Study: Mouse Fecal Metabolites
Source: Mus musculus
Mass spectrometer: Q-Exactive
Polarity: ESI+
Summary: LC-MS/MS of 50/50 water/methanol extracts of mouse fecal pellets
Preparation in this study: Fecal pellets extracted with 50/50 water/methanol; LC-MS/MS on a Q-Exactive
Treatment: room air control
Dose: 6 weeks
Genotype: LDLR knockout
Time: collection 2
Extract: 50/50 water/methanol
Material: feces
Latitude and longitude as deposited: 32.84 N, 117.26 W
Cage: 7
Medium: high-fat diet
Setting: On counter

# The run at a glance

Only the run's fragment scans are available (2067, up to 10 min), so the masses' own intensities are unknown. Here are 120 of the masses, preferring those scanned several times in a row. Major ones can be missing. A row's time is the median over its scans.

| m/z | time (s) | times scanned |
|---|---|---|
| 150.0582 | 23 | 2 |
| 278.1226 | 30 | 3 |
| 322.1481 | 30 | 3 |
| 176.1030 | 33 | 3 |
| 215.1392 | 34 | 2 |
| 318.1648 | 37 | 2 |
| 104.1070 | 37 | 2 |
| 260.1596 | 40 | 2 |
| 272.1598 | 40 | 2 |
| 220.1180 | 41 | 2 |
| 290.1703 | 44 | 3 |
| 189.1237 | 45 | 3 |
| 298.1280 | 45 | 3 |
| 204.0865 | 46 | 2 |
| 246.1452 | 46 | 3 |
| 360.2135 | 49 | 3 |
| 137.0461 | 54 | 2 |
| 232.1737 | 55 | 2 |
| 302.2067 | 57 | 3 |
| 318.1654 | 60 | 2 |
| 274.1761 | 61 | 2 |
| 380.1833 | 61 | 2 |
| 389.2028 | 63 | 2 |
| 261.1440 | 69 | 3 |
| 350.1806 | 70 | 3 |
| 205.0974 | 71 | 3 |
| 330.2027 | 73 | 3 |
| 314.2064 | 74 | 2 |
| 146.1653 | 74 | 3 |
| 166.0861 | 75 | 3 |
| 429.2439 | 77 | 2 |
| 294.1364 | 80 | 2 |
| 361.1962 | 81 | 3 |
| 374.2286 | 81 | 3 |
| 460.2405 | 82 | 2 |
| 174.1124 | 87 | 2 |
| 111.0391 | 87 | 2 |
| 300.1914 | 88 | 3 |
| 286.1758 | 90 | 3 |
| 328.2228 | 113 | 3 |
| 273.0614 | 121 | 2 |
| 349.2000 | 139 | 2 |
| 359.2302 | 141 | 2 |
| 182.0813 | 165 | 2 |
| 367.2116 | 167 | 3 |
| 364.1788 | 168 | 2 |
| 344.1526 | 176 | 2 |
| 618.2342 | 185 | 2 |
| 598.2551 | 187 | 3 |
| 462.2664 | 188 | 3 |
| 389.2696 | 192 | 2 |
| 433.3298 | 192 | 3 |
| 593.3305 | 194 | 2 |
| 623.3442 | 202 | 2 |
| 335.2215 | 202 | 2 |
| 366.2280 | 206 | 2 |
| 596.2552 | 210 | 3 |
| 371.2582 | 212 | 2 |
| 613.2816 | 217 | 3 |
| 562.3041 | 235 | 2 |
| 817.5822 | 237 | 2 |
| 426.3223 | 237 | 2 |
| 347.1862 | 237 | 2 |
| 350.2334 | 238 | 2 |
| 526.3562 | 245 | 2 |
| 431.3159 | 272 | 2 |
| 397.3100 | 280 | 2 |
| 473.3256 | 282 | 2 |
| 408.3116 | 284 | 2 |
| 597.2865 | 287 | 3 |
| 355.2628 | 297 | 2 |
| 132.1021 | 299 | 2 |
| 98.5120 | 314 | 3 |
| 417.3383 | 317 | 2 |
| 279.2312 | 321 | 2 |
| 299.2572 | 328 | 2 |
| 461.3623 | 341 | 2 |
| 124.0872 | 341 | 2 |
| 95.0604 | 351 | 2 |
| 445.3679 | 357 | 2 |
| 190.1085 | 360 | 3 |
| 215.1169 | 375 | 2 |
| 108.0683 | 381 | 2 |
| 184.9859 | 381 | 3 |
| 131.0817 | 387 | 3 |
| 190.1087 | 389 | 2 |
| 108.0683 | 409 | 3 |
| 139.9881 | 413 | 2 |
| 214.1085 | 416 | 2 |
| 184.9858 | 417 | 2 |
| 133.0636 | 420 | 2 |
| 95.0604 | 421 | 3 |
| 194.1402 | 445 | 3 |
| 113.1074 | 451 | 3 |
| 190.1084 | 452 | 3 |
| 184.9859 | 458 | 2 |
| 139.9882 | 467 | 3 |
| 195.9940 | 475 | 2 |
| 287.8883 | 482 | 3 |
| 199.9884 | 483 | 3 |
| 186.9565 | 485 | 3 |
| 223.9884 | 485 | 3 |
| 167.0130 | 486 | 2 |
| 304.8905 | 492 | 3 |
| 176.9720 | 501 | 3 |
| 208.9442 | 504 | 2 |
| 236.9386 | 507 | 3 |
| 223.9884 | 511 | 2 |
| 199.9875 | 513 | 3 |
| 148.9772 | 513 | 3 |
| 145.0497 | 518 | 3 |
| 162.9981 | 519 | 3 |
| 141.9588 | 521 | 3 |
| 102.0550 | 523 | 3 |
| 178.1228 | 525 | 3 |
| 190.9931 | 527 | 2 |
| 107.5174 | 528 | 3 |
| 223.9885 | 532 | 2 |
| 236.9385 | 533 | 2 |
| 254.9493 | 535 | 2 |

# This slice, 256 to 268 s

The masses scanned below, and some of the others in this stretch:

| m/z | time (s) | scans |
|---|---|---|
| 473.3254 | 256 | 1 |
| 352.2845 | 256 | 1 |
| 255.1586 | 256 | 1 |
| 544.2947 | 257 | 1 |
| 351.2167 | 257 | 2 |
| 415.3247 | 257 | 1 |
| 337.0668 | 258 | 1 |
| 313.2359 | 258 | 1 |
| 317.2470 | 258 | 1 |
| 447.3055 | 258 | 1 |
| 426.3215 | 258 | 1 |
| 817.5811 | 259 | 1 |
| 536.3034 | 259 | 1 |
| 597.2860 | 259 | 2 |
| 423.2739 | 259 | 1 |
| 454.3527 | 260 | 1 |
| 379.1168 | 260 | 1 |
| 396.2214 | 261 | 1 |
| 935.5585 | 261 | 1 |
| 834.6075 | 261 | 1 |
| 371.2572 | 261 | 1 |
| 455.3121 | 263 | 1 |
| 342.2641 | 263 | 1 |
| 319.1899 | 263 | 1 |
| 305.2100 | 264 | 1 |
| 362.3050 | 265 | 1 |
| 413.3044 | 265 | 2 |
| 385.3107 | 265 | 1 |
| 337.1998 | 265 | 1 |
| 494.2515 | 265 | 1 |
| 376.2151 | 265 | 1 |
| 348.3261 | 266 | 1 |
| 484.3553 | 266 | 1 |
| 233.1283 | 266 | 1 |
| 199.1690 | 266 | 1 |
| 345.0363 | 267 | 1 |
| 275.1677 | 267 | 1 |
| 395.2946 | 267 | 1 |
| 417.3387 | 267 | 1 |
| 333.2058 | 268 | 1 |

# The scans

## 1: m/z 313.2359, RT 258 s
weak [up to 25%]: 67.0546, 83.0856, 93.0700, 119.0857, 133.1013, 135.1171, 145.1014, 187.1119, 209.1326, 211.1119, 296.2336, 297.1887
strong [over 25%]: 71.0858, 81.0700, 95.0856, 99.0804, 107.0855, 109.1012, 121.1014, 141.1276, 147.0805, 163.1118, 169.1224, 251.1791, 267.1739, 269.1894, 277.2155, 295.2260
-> Composition C18H33O4+; not identified further. Estimated probability 1.00.
Annotated peaks: 67.0546 = C5H7+; 71.0858 = C5H11+; 81.0700 = C6H9+; 83.0856 = C6H11+; 93.0700 = C7H9+; 95.0856 = C7H11+; 99.0804 = C6H11O+; 107.0855 = C8H11+; 109.1012 = C8H13+; 119.0857 = C9H11+; 121.1014 = C9H13+; 133.1013 = C10H13+; 135.1171 = C10H15+; 141.1276 = C9H17O+; 145.1014 = C11H13+; 147.0805 = C10H11O+; 163.1118 = C11H15O+; 169.1224 = C10H17O2+; 277.2155 = C18H29O2+ (2 H2O lost); 295.2260 = C18H31O3+ (H2O lost)

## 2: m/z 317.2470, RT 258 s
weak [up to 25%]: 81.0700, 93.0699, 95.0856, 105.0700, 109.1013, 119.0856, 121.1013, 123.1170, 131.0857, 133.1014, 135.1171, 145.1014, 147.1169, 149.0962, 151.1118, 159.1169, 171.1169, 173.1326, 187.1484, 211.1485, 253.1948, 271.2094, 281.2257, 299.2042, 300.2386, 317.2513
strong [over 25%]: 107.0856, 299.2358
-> Composition C21H33O2+; not identified further. Estimated probability 1.00.
Annotated peaks: 81.0700 = C6H9+; 93.0699 = C7H9+; 95.0856 = C7H11+; 105.0700 = C8H9+; 107.0856 = C8H11+; 109.1013 = C8H13+; 119.0856 = C9H11+; 121.1013 = C9H13+; 123.1170 = C9H15+; 131.0857 = C10H11+; 133.1014 = C10H13+; 135.1171 = C10H15+; 145.1014 = C11H13+; 147.1169 = C11H15+; 149.0962 = C10H13O+; 151.1118 = C10H15O+; 159.1169 = C12H15+; 171.1169 = C13H15+; 173.1326 = C13H17+; 187.1484 = C14H19+; 253.1948 = C19H25+; 281.2257 = C21H29+ (2 H2O lost); 299.2358 = C21H31O+ (H2O lost); 317.2513 = precursor

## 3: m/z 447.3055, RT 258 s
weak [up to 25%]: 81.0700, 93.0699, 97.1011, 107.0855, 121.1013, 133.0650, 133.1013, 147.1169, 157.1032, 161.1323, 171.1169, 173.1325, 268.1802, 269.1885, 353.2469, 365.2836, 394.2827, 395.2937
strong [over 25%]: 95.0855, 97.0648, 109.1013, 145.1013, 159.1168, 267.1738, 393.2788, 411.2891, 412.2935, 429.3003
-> Small ions: 173.1325 C13H17+, 171.1169 C13H15+, 161.1323 C12H17+, 159.1168 C12H15+, 147.1169 C11H15+, 145.1013 C11H13+, 133.1013 C10H13+, 121.1013 C9H13+, 109.1013 C8H13+, 107.0855 C8H11+, 97.1011 C7H13+, 95.0855 C7H11+, 93.0699 C7H9+, 81.0700 C6H9+. No confident formula. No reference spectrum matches.

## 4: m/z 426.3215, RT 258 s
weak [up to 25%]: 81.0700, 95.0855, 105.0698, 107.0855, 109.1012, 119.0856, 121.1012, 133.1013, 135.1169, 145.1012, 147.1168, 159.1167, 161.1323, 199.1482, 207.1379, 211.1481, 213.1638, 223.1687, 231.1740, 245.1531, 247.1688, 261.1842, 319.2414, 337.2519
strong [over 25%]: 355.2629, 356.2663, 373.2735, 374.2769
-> [M+NH4]+ of C24H40O5: cholic acid, CC(CCC(=O)O)C1CCC2C3C(O)CC4CC(O)CCC4(C)C3CC(O)C12C, or an isomer much like it. Estimated probability 0.98.
Chance of each structure for C24H40O5 [M+NH4]+: cholic acid, CC(CCC(=O)O)C1CCC2C3C(O)CC4CC(O)CCC4(C)C3CC(O)C12C, p=0.45; Muricholic acid, CC(CCC(=O)O)C1CCC2C3C(O)C(O)C4CC(O)CCC4(C)C3CCC12C, p=0.10; CC(CCC(=O)O)C1C(O)CC2C3C(O)CC4CCCCC4(C)C3CC(O)C21C, p=0.07; CC(CCC(=O)O)C1CC(O)C2C3CCC4CC(O)CCC4(C)C3C(O)CC12C, p=0.05; 1,3,12-Trihydroxycholan-24-oic acid, CC(CCC(=O)O)C1CCC2C3CCC4CC(O)CC(O)C4(C)C3CC(O)C12C, p=0.04; none of these, p=0.29
Annotated peaks: 81.0700 = C6H9+; 95.0855 = C7H11+; 105.0698 = C8H9+; 107.0855 = C8H11+; 109.1012 = C8H13+; 119.0856 = C9H11+; 121.1012 = C9H13+; 133.1013 = C10H13+; 135.1169 = C10H15+; 145.1012 = C11H13+; 147.1168 = C11H15+; 159.1167 = C12H15+; 161.1323 = C12H17+; 199.1482 = C15H19+; 207.1379 = C13H19O2+; 211.1481 = C16H19+; 213.1638 = C16H21+; 223.1687 = C14H23O2+; 231.1740 = C16H23O+; 337.2519 = C24H33O+; 355.2629 = C24H35O2+; 373.2735 = C24H37O3+ (2 H2O + NH3 lost)

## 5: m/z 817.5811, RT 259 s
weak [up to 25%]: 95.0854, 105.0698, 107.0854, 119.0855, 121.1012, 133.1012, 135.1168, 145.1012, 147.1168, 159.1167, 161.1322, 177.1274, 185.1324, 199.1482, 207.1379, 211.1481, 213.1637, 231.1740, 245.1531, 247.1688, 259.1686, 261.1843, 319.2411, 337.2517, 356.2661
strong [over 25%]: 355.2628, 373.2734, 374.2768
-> Comes out with scan 4, and the two masses fit one molecule, C24H40O5, as [M+NH4]+ there and [2M+H]+ here. So this ion is probably C48H81O10+.
Annotated peaks: 107.0854 = C8H11+; 119.0855 = C9H11+; 121.1012 = C9H13+; 133.1012 = C10H13+; 145.1012 = C11H13+; 147.1168 = C11H15+; 159.1167 = C12H15+; 161.1322 = C12H17+; 199.1482 = C15H19+; 211.1481 = C16H19+; 213.1637 = C16H21+; 231.1740 = C16H23O+; 245.1531 = C16H21O2+; 247.1688 = C16H23O2+; 261.1843 = C17H25O2+; 319.2411 = C24H31+; 337.2517 = C24H33O+; 355.2628 = C24H35O2+; 373.2734 = C24H37O3+

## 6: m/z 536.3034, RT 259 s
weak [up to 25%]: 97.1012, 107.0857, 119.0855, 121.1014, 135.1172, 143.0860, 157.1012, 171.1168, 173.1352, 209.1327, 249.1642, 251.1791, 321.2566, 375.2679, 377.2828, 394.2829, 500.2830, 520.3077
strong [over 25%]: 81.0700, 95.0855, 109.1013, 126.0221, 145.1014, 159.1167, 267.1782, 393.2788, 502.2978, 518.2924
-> Formula only (level 4): ion C29H46NO6S+; adduct uncertain.
Annotated peaks: 81.0700 = C6H9+; 95.0855 = C7H11+; 97.1012 = C7H13+; 107.0857 = C8H11+; 109.1013 = C8H13+; 119.0855 = C9H11+; 121.1014 = C9H13+; 126.0221 = C2H8NO3S+; 135.1172 = C10H15+; 143.0860 = C11H11+; 145.1014 = C11H13+; 157.1012 = C12H13+; 159.1167 = C12H15+; 171.1168 = C13H15+; 173.1352 = C10H21S+; 209.1327 = C16H17+; 249.1642 = C19H21+; 251.1791 = C19H23+; 267.1782 = C16H27OS+; 321.2566 = C24H33+; 375.2679 = C27H35O+; 377.2828 = C27H37O+; 393.2788 = C27H37O2+; 500.2830 = C29H42NO4S+ (2 H2O lost); 518.2924 = C29H44NO5S+ (H2O lost)

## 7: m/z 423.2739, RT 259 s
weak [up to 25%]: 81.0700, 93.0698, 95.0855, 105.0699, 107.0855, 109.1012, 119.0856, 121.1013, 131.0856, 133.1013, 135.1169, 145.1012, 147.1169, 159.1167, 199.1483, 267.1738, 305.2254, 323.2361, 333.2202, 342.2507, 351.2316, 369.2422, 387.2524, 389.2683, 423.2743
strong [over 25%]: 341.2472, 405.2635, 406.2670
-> C24H39O6+; most likely C24H38O6 as [M+H]+. No structure assigned. Estimated probability 0.95.
Annotated peaks: 81.0700 = C6H9+; 93.0698 = C7H9+; 95.0855 = C7H11+; 105.0699 = C8H9+; 107.0855 = C8H11+; 109.1012 = C8H13+; 119.0856 = C9H11+; 121.1013 = C9H13+; 131.0856 = C10H11+; 133.1013 = C10H13+; 135.1169 = C10H15+; 145.1012 = C11H13+; 147.1169 = C11H15+; 159.1167 = C12H15+; 199.1483 = C15H19+; 305.2254 = C23H29+; 323.2361 = C23H31O+; 333.2202 = C24H29O+; 341.2472 = C23H33O2+; 351.2316 = C24H31O2+; 369.2422 = C24H33O3+ (3 H2O lost); 387.2524 = C24H35O4+ (2 H2O lost); 405.2635 = C24H37O5+ (H2O lost); 423.2743 = precursor

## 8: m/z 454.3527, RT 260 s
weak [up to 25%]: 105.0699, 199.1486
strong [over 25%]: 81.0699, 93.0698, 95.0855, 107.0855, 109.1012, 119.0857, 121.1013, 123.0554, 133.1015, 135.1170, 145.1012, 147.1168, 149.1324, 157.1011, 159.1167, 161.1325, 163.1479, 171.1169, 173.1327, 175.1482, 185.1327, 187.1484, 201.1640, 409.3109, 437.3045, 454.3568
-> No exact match. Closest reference: a known compound, CCC1C(O)C2C(CC(O)C3(C)C(C(C)CC(C)C(=O)O)CCC23)C2(C)CCC(O)CC12 ([M+NH4]+ 468.3684), shifted by -14.0157 (-CH2). That gives C26H44O5 ([M+NH4]+). The link is tentative.
Annotated peaks: 81.0699 = C6H9+; 93.0698 = C7H9+; 95.0855 = C7H11+; 105.0699 = C8H9+; 107.0855 = C8H11+; 109.1012 = C8H13+; 119.0857 = C9H11+; 121.1013 = C9H13+; 133.1015 = C10H13+; 135.1170 = C10H15+; 145.1012 = C11H13+; 147.1168 = C11H15+; 149.1324 = C11H17+; 157.1011 = C12H13+; 159.1167 = C12H15+; 161.1325 = C12H17+; 163.1479 = C12H19+; 171.1169 = C13H15+; 173.1327 = C13H17+; 175.1482 = C13H19+; 185.1327 = C14H17+; 187.1484 = C14H19+; 199.1486 = C15H19+; 201.1640 = C15H21+; 454.3568 = precursor

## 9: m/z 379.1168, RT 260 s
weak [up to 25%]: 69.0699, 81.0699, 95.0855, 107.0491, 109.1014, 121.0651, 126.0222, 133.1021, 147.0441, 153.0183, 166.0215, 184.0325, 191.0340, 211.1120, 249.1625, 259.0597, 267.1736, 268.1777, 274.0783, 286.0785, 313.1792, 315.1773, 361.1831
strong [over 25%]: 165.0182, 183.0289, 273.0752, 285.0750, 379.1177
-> C22H19O6+; most likely C22H18O6 as [M+H]+. No structure assigned. Estimated probability 0.98. Class: Diarylheptanoids.
Chance of each structure for C22H18O6 [M+H]+: Phelligrin A, O=C1CC(c2ccc(O)cc2)Oc2cc(O)c(Cc3ccccc3O)c(O)c21, p=0.13; O=C1CC(c2ccc(O)cc2)Oc2c(Cc3ccccc3O)c(O)cc(O)c21 (in silico), p=0.04; none of these, p=0.83
Annotated peaks: 107.0491 = C7H7O+; 121.0651 = C8H9O+; 147.0441 = C9H7O2+; 153.0183 = C7H5O4+; 165.0182 = C8H5O4+; 183.0289 = C8H7O5+; 191.0340 = C10H7O4+; 211.1120 = C15H15O+; 259.0597 = C14H11O5+; 273.0752 = C15H13O5+; 285.0750 = C16H13O5+ (C6H6O lost); 379.1177 = precursor

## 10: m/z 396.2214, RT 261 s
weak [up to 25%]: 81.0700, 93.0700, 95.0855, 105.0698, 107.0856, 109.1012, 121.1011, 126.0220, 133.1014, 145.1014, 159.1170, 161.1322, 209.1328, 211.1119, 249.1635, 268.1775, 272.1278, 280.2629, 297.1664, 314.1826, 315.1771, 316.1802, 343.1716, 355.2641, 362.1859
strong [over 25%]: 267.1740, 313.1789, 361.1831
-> Best ion formula, uncertain: C21H34NO4S+. Estimated probability 0.53.
Annotated peaks: 81.0700 = C6H9+; 93.0700 = C7H9+; 95.0855 = C7H11+; 105.0698 = C8H9+; 107.0856 = C8H11+; 109.1012 = C8H13+; 121.1011 = C9H13+; 133.1014 = C10H13+; 145.1014 = C11H13+; 159.1170 = C12H15+; 161.1322 = C12H17+; 209.1328 = C16H17+; 211.1119 = C15H15O+; 249.1635 = C19H21+; 267.1740 = C19H23O+; 280.2629 = C18H34NO+; 297.1664 = C20H25S+; 313.1789 = C20H25O3+; 315.1771 = C20H27OS+; 343.1716 = C21H27O2S+ (2 H2O + NH3 lost); 361.1831 = C21H29O3S+ (H2O + NH3 lost)

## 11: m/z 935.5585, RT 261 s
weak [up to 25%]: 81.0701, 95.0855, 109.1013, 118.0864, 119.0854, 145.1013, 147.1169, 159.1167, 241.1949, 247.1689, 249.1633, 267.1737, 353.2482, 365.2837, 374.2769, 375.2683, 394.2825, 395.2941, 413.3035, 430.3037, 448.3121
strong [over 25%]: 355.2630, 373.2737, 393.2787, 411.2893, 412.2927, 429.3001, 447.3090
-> Small ions: 159.1167 C12H15+, 147.1169 C11H15+, 145.1013 C11H13+, 119.0854 C9H11+, 118.0864 C5H12NO2+, 109.1013 C8H13+, 95.0855 C7H11+, 81.0701 C6H9+. No confident formula. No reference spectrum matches.

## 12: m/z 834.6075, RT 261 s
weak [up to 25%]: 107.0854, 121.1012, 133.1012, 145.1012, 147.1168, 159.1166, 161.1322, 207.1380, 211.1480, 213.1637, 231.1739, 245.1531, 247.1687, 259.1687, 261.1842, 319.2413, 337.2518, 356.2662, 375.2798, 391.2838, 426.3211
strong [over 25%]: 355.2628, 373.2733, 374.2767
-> Elutes with scan 4, and together they fit one molecule, C24H40O5, as [M+NH4]+ there and [2M+NH4]+ here. That would make the ion C48H84NO10+.
Annotated peaks: 147.1168 = C11H15+; 159.1166 = C12H15+; 161.1322 = C12H17+; 247.1687 = C16H23O2+; 337.2518 = C24H33O+; 355.2628 = C24H35O2+; 373.2733 = C24H37O3+; 391.2838 = C24H39O4+; 426.3211 = C24H44NO5+

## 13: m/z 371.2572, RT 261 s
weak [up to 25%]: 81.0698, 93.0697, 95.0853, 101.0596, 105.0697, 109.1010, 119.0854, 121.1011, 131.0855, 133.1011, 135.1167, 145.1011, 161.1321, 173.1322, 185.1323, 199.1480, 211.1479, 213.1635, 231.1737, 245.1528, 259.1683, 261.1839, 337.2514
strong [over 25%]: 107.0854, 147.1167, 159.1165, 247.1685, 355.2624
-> Composition C24H35O3+; not identified further. Estimated probability 1.00. Class: Steroids and steroid derivatives.
Annotated peaks: 81.0698 = C6H9+; 93.0697 = C7H9+; 95.0853 = C7H11+; 101.0596 = C5H9O2+; 105.0697 = C8H9+; 107.0854 = C8H11+; 109.1010 = C8H13+; 119.0854 = C9H11+; 121.1011 = C9H13+; 131.0855 = C10H11+; 133.1011 = C10H13+; 135.1167 = C10H15+; 145.1011 = C11H13+; 147.1167 = C11H15+; 159.1165 = C12H15+; 161.1321 = C12H17+; 173.1322 = C13H17+; 185.1323 = C14H17+; 199.1480 = C15H19+; 211.1479 = C16H19+; 213.1635 = C16H21+; 231.1737 = C16H23O+; 245.1528 = C16H21O2+; 247.1685 = C16H23O2+; 259.1683 = C17H23O2+; 261.1839 = C17H25O2+

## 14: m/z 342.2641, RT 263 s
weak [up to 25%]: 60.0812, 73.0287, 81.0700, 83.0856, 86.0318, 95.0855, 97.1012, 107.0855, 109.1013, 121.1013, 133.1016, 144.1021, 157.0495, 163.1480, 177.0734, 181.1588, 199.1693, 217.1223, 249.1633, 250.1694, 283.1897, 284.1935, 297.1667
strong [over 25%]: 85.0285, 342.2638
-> Level 3: CAR 12:1 | C19H35NO4 | [M+H]+. Double-bond position and branching are not determined.
Annotated peaks: 60.0812 = C3H10N+; 85.0285 = C4H5O2+; 157.0495 = C7H9O4+; 181.1588 = C12H21O+; 283.1897 = C16H27O4+ (C3H9N lost); 342.2638 = precursor

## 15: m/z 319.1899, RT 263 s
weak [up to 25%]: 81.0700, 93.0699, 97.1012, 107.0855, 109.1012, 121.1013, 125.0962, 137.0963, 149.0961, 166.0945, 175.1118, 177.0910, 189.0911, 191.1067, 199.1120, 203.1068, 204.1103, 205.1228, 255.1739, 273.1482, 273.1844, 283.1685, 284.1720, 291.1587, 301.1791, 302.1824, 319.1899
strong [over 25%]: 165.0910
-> Composition C19H27O4+; not identified further. Estimated probability 1.00.
Annotated peaks: 93.0699 = C7H9+; 97.1012 = C7H13+; 125.0962 = C8H13O+; 137.0963 = C9H13O+; 149.0961 = C10H13O+; 165.0910 = C10H13O2+; 177.0910 = C11H13O2+; 189.0911 = C12H13O2+; 191.1067 = C12H15O2+; 203.1068 = C13H15O2+; 255.1739 = C18H23O+ (CH2O2 + H2O lost); 273.1482 = C17H21O3+ (C2H6O lost); 273.1844 = C18H25O2+ (CH2O2 lost); 283.1685 = C19H23O2+ (2 H2O lost); 301.1791 = C19H25O3+ (H2O lost); 319.1899 = precursor

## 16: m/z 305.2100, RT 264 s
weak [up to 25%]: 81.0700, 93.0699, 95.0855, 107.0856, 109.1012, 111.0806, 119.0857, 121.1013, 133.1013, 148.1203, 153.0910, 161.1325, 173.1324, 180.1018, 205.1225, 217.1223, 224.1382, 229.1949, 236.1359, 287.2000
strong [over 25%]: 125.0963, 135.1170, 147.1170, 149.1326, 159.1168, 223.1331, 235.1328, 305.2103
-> Composition C19H29O3+; not identified further. Estimated probability 1.00.
Annotated peaks: 81.0700 = C6H9+; 93.0699 = C7H9+; 95.0855 = C7H11+; 107.0856 = C8H11+; 109.1012 = C8H13+; 111.0806 = C7H11O+; 119.0857 = C9H11+; 121.1013 = C9H13+; 125.0963 = C8H13O+; 133.1013 = C10H13+; 135.1170 = C10H15+; 147.1170 = C11H15+; 149.1326 = C11H17+; 153.0910 = C9H13O2+; 159.1168 = C12H15+; 161.1325 = C12H17+; 173.1324 = C13H17+; 205.1225 = C13H17O2+; 217.1223 = C14H17O2+ (C5H12O lost); 223.1331 = C13H19O3+ (C6H10 lost); 229.1949 = C17H25+ (C2H4O3 lost); 235.1328 = C14H19O3+ (C5H10 lost); 287.2000 = C19H27O2+ (H2O lost); 305.2103 = precursor

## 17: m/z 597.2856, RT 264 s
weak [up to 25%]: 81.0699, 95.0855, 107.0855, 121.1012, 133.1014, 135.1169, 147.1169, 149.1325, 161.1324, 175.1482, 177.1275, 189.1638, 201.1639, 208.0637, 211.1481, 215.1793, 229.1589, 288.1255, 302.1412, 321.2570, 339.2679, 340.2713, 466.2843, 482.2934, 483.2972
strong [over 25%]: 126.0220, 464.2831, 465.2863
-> [M+NH4]+ of C26H45NO9S2: Taurochenodeoxycholic acid 3-sulfate, CC(CCC(=O)NCCS(=O)(=O)O)C1CCC2C3C(O)CC4CC(OS(=O)(=O)O)CCC4(C)C3CCC12C, or an isomer much like it. Estimated probability 0.91.
Chance of each structure for C26H45NO9S2 [M+NH4]+: Taurochenodeoxycholic acid 3-sulfate, CC(CCC(=O)NCCS(=O)(=O)O)C1CCC2C3C(O)CC4CC(OS(=O)(=O)O)CCC4(C)C3CCC12C, p=0.38; Taurochenodeoxycholic acid 7-sulfate, CC(CCC(=O)NCCS(=O)(=O)O)C1CCC2C3C(OS(=O)(=O)O)CC4CC(O)CCC4(C)C3CCC12C, p=0.12; taurodeoxycholic acid 3-sulfate, CC(CCC(=O)NCCS(=O)(=O)O)C1CCC2C3CCC4CC(OS(=O)(=O)O)CCC4(C)C3CC(O)C12C, p=0.09; none of these, p=0.41
Annotated peaks: 126.0220 = C2H8NO3S+; 135.1169 = C10H15+; 147.1169 = C11H15+; 149.1325 = C11H17+; 161.1324 = C12H17+; 175.1482 = C13H19+; 189.1638 = C14H21+; 201.1639 = C15H21+; 208.0637 = C7H14NO4S+; 215.1793 = C16H23+; 339.2679 = C24H35O+; 464.2831 = C22H42NO9+; 466.2843 = C22H44NO7S+

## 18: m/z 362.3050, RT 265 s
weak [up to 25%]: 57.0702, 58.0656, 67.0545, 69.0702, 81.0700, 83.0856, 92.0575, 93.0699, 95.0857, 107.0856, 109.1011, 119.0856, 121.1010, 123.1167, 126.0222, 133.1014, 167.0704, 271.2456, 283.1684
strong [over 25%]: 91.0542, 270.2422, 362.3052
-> Likely C[N+](C)(CCCCCCCCCCCCCC(=O)O)Cc1ccccc1 or a close isomer (C23H40NO2, [M]+). Estimated probability 0.75. Class: Benzene and substituted derivatives.
Annotated peaks: 58.0656 = C3H8N+; 81.0700 = C6H9+; 91.0542 = C7H7+; 95.0857 = C7H11+; 270.2422 = C16H32NO2+ (C7H8 lost); 362.3052 = precursor

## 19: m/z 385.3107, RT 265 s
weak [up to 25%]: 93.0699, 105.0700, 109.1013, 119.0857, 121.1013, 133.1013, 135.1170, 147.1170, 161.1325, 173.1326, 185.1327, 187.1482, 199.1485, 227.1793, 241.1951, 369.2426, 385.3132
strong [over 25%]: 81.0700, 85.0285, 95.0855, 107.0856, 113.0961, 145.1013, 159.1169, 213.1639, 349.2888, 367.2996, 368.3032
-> Composition C26H41O2+; not identified further. Estimated probability 1.00. Class: Steroids and steroid derivatives.
Annotated peaks: 81.0700 = C6H9+; 85.0285 = C4H5O2+; 93.0699 = C7H9+; 95.0855 = C7H11+; 105.0700 = C8H9+; 107.0856 = C8H11+; 109.1013 = C8H13+; 113.0961 = C7H13O+; 119.0857 = C9H11+; 121.1013 = C9H13+; 133.1013 = C10H13+; 135.1170 = C10H15+; 145.1013 = C11H13+; 147.1170 = C11H15+; 159.1169 = C12H15+; 161.1325 = C12H17+; 173.1326 = C13H17+; 185.1327 = C14H17+; 187.1482 = C14H19+; 199.1485 = C15H19+; 213.1639 = C16H21+; 227.1793 = C17H23+; 241.1951 = C18H25+; 349.2888 = C26H37+ (2 H2O lost); 367.2996 = C26H39O+ (H2O lost); 385.3132 = precursor

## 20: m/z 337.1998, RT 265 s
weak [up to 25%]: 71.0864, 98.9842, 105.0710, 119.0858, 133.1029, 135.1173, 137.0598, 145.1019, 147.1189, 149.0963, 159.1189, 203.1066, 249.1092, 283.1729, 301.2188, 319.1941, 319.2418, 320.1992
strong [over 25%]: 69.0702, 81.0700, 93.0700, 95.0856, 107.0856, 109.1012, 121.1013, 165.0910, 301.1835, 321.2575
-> Composition C19H29O5+; not identified further. Estimated probability 0.99.
Annotated peaks: 69.0702 = C5H9+; 71.0864 = C5H11+; 81.0700 = C6H9+; 93.0700 = C7H9+; 95.0856 = C7H11+; 107.0856 = C8H11+; 109.1012 = C8H13+; 119.0858 = C9H11+; 121.1013 = C9H13+; 135.1173 = C10H15+; 137.0598 = C8H9O2+; 145.1019 = C11H13+; 149.0963 = C10H13O+; 165.0910 = C10H13O2+; 203.1066 = C13H15O2+; 320.1992 = C19H28O4+•

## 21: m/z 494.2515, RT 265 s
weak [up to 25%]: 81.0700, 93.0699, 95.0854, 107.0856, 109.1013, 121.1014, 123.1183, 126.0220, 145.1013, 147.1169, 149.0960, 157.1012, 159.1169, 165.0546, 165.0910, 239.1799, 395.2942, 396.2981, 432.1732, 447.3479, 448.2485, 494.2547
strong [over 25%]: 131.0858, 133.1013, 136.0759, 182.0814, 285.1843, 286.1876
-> C29H36NO6+; most likely C29H35NO6 as [M+H]+. No structure assigned. Estimated probability 0.75.
Annotated peaks: 81.0700 = C6H9+; 93.0699 = C7H9+; 95.0854 = C7H11+; 107.0856 = C8H11+; 109.1013 = C8H13+; 121.1014 = C9H13+; 131.0858 = C10H11+; 133.1013 = C10H13+; 136.0759 = C8H10NO+; 145.1013 = C11H13+; 147.1169 = C11H15+; 149.0960 = C10H13O+; 157.1012 = C12H13+; 159.1169 = C12H15+; 165.0546 = C9H9O3+; 165.0910 = C10H13O2+; 182.0814 = C9H12NO3+; 239.1799 = C18H23+; 285.1843 = C19H25O2+; 448.2485 = C28H34NO4+ (CH2O2 lost); 494.2547 = precursor

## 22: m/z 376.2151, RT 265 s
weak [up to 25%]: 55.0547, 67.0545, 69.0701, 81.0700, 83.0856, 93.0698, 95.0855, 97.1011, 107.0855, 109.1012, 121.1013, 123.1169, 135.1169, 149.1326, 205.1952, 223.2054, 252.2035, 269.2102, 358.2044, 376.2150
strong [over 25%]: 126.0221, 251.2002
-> A weak lead: FA 16:2;O amide of taurine, C18H33NO5S, [M+H]+. Estimated probability 0.63.
Annotated peaks: 67.0545 = C5H7+; 69.0701 = C5H9+; 81.0700 = C6H9+; 83.0856 = C6H11+; 95.0855 = C7H11+; 97.1011 = C7H13+; 107.0855 = C8H11+; 109.1012 = C8H13+; 121.1013 = C9H13+; 123.1169 = C9H15+; 126.0221 = C2H8NO3S+; 135.1169 = C10H15+; 223.2054 = C15H27O+; 251.2002 = C16H27O2+; 376.2150 = precursor

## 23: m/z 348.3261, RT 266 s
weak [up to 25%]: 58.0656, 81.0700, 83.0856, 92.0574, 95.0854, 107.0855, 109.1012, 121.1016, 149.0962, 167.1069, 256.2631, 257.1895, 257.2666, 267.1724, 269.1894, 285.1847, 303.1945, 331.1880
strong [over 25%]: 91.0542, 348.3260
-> C23H42NO+; most likely C23H42NO as [M]+. No structure assigned. Estimated probability 0.92.
Chance of each structure for C23H42NO [M]+: C[N+](C)(CCCCCCCCCCCCCCO)Cc1ccccc1 (in silico), p=0.18; none of these, p=0.82
Annotated peaks: 58.0656 = C3H8N+; 91.0542 = C7H7+; 107.0855 = C8H11+; 256.2631 = C16H34NO+ (C7H8 lost); 348.3260 = precursor

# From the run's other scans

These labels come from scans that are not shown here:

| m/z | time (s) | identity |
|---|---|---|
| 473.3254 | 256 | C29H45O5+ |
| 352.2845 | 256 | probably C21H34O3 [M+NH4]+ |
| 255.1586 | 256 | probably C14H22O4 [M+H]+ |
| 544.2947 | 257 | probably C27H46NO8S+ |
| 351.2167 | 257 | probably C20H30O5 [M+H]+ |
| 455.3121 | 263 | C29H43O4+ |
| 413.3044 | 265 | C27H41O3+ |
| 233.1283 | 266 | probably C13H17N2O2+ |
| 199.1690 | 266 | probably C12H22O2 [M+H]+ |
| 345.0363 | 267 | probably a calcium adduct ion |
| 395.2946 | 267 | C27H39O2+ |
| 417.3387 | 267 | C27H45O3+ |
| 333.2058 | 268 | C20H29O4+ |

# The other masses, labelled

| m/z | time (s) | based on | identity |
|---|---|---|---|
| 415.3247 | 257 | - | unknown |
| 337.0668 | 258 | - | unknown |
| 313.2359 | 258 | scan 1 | C18H33O4+ |
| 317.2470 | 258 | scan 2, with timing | probably [M+H-H2O]+ of the molecule that gives 352.2845 (C21H34O3) |
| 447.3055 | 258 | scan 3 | unknown |
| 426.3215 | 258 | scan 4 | cholic acid or an isomer, C24H40O5 [M+NH4]+ |
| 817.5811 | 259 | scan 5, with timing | probably [2M+H]+ of the molecule that gives 426.3215 (cholic acid or an isomer) |
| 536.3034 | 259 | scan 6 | C29H46NO6S+ |
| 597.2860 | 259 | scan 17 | Taurochenodeoxycholic acid 3-sulfate or an isomer, C26H45NO9S2 [M+NH4]+ |
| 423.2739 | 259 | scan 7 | probably C24H38O6 [M+H]+ |
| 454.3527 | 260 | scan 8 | probably C26H44O5 [M+NH4]+ |
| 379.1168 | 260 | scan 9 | probably C22H18O6 [M+H]+ |
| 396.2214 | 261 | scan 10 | tentatively C21H34NO4S+ |
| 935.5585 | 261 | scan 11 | unknown |
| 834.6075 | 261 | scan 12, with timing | probably [2M+NH4]+ of the molecule that gives 426.3215 (cholic acid or an isomer) |
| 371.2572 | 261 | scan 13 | C24H35O3+ |
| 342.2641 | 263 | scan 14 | CAR 12:1, C19H35NO4 [M+H]+ |
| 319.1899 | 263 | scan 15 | C19H27O4+ |
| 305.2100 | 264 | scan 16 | C19H29O3+ |
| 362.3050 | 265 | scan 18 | likely C[N+](C)(CCCCCCCCCCCCCC(=O)O)Cc1ccccc1 or an isomer, C23H40NO2 [M]+ |
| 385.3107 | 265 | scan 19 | C26H41O2+ |
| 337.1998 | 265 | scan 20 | C19H29O5+ |
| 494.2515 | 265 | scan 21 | probably C29H35NO6 [M+H]+ |
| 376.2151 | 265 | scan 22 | tentatively FA 16:2;O amide of taurine, C18H33NO5S [M+H]+ |
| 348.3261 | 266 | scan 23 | probably C23H42NO [M]+ |
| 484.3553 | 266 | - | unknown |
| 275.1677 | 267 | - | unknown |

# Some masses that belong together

- At 256 s, 2 masses probably come from one molecule, C21H34O3: 352.2845 [M+NH4]+ and 317.2470 [M+H-H2O]+.
- At 258 s, 3 masses probably come from one molecule, cholic acid or an isomer (C24H40O5): 426.3215 [M+NH4]+, 817.5811 [2M+H]+ and 834.6075 [2M+NH4]+.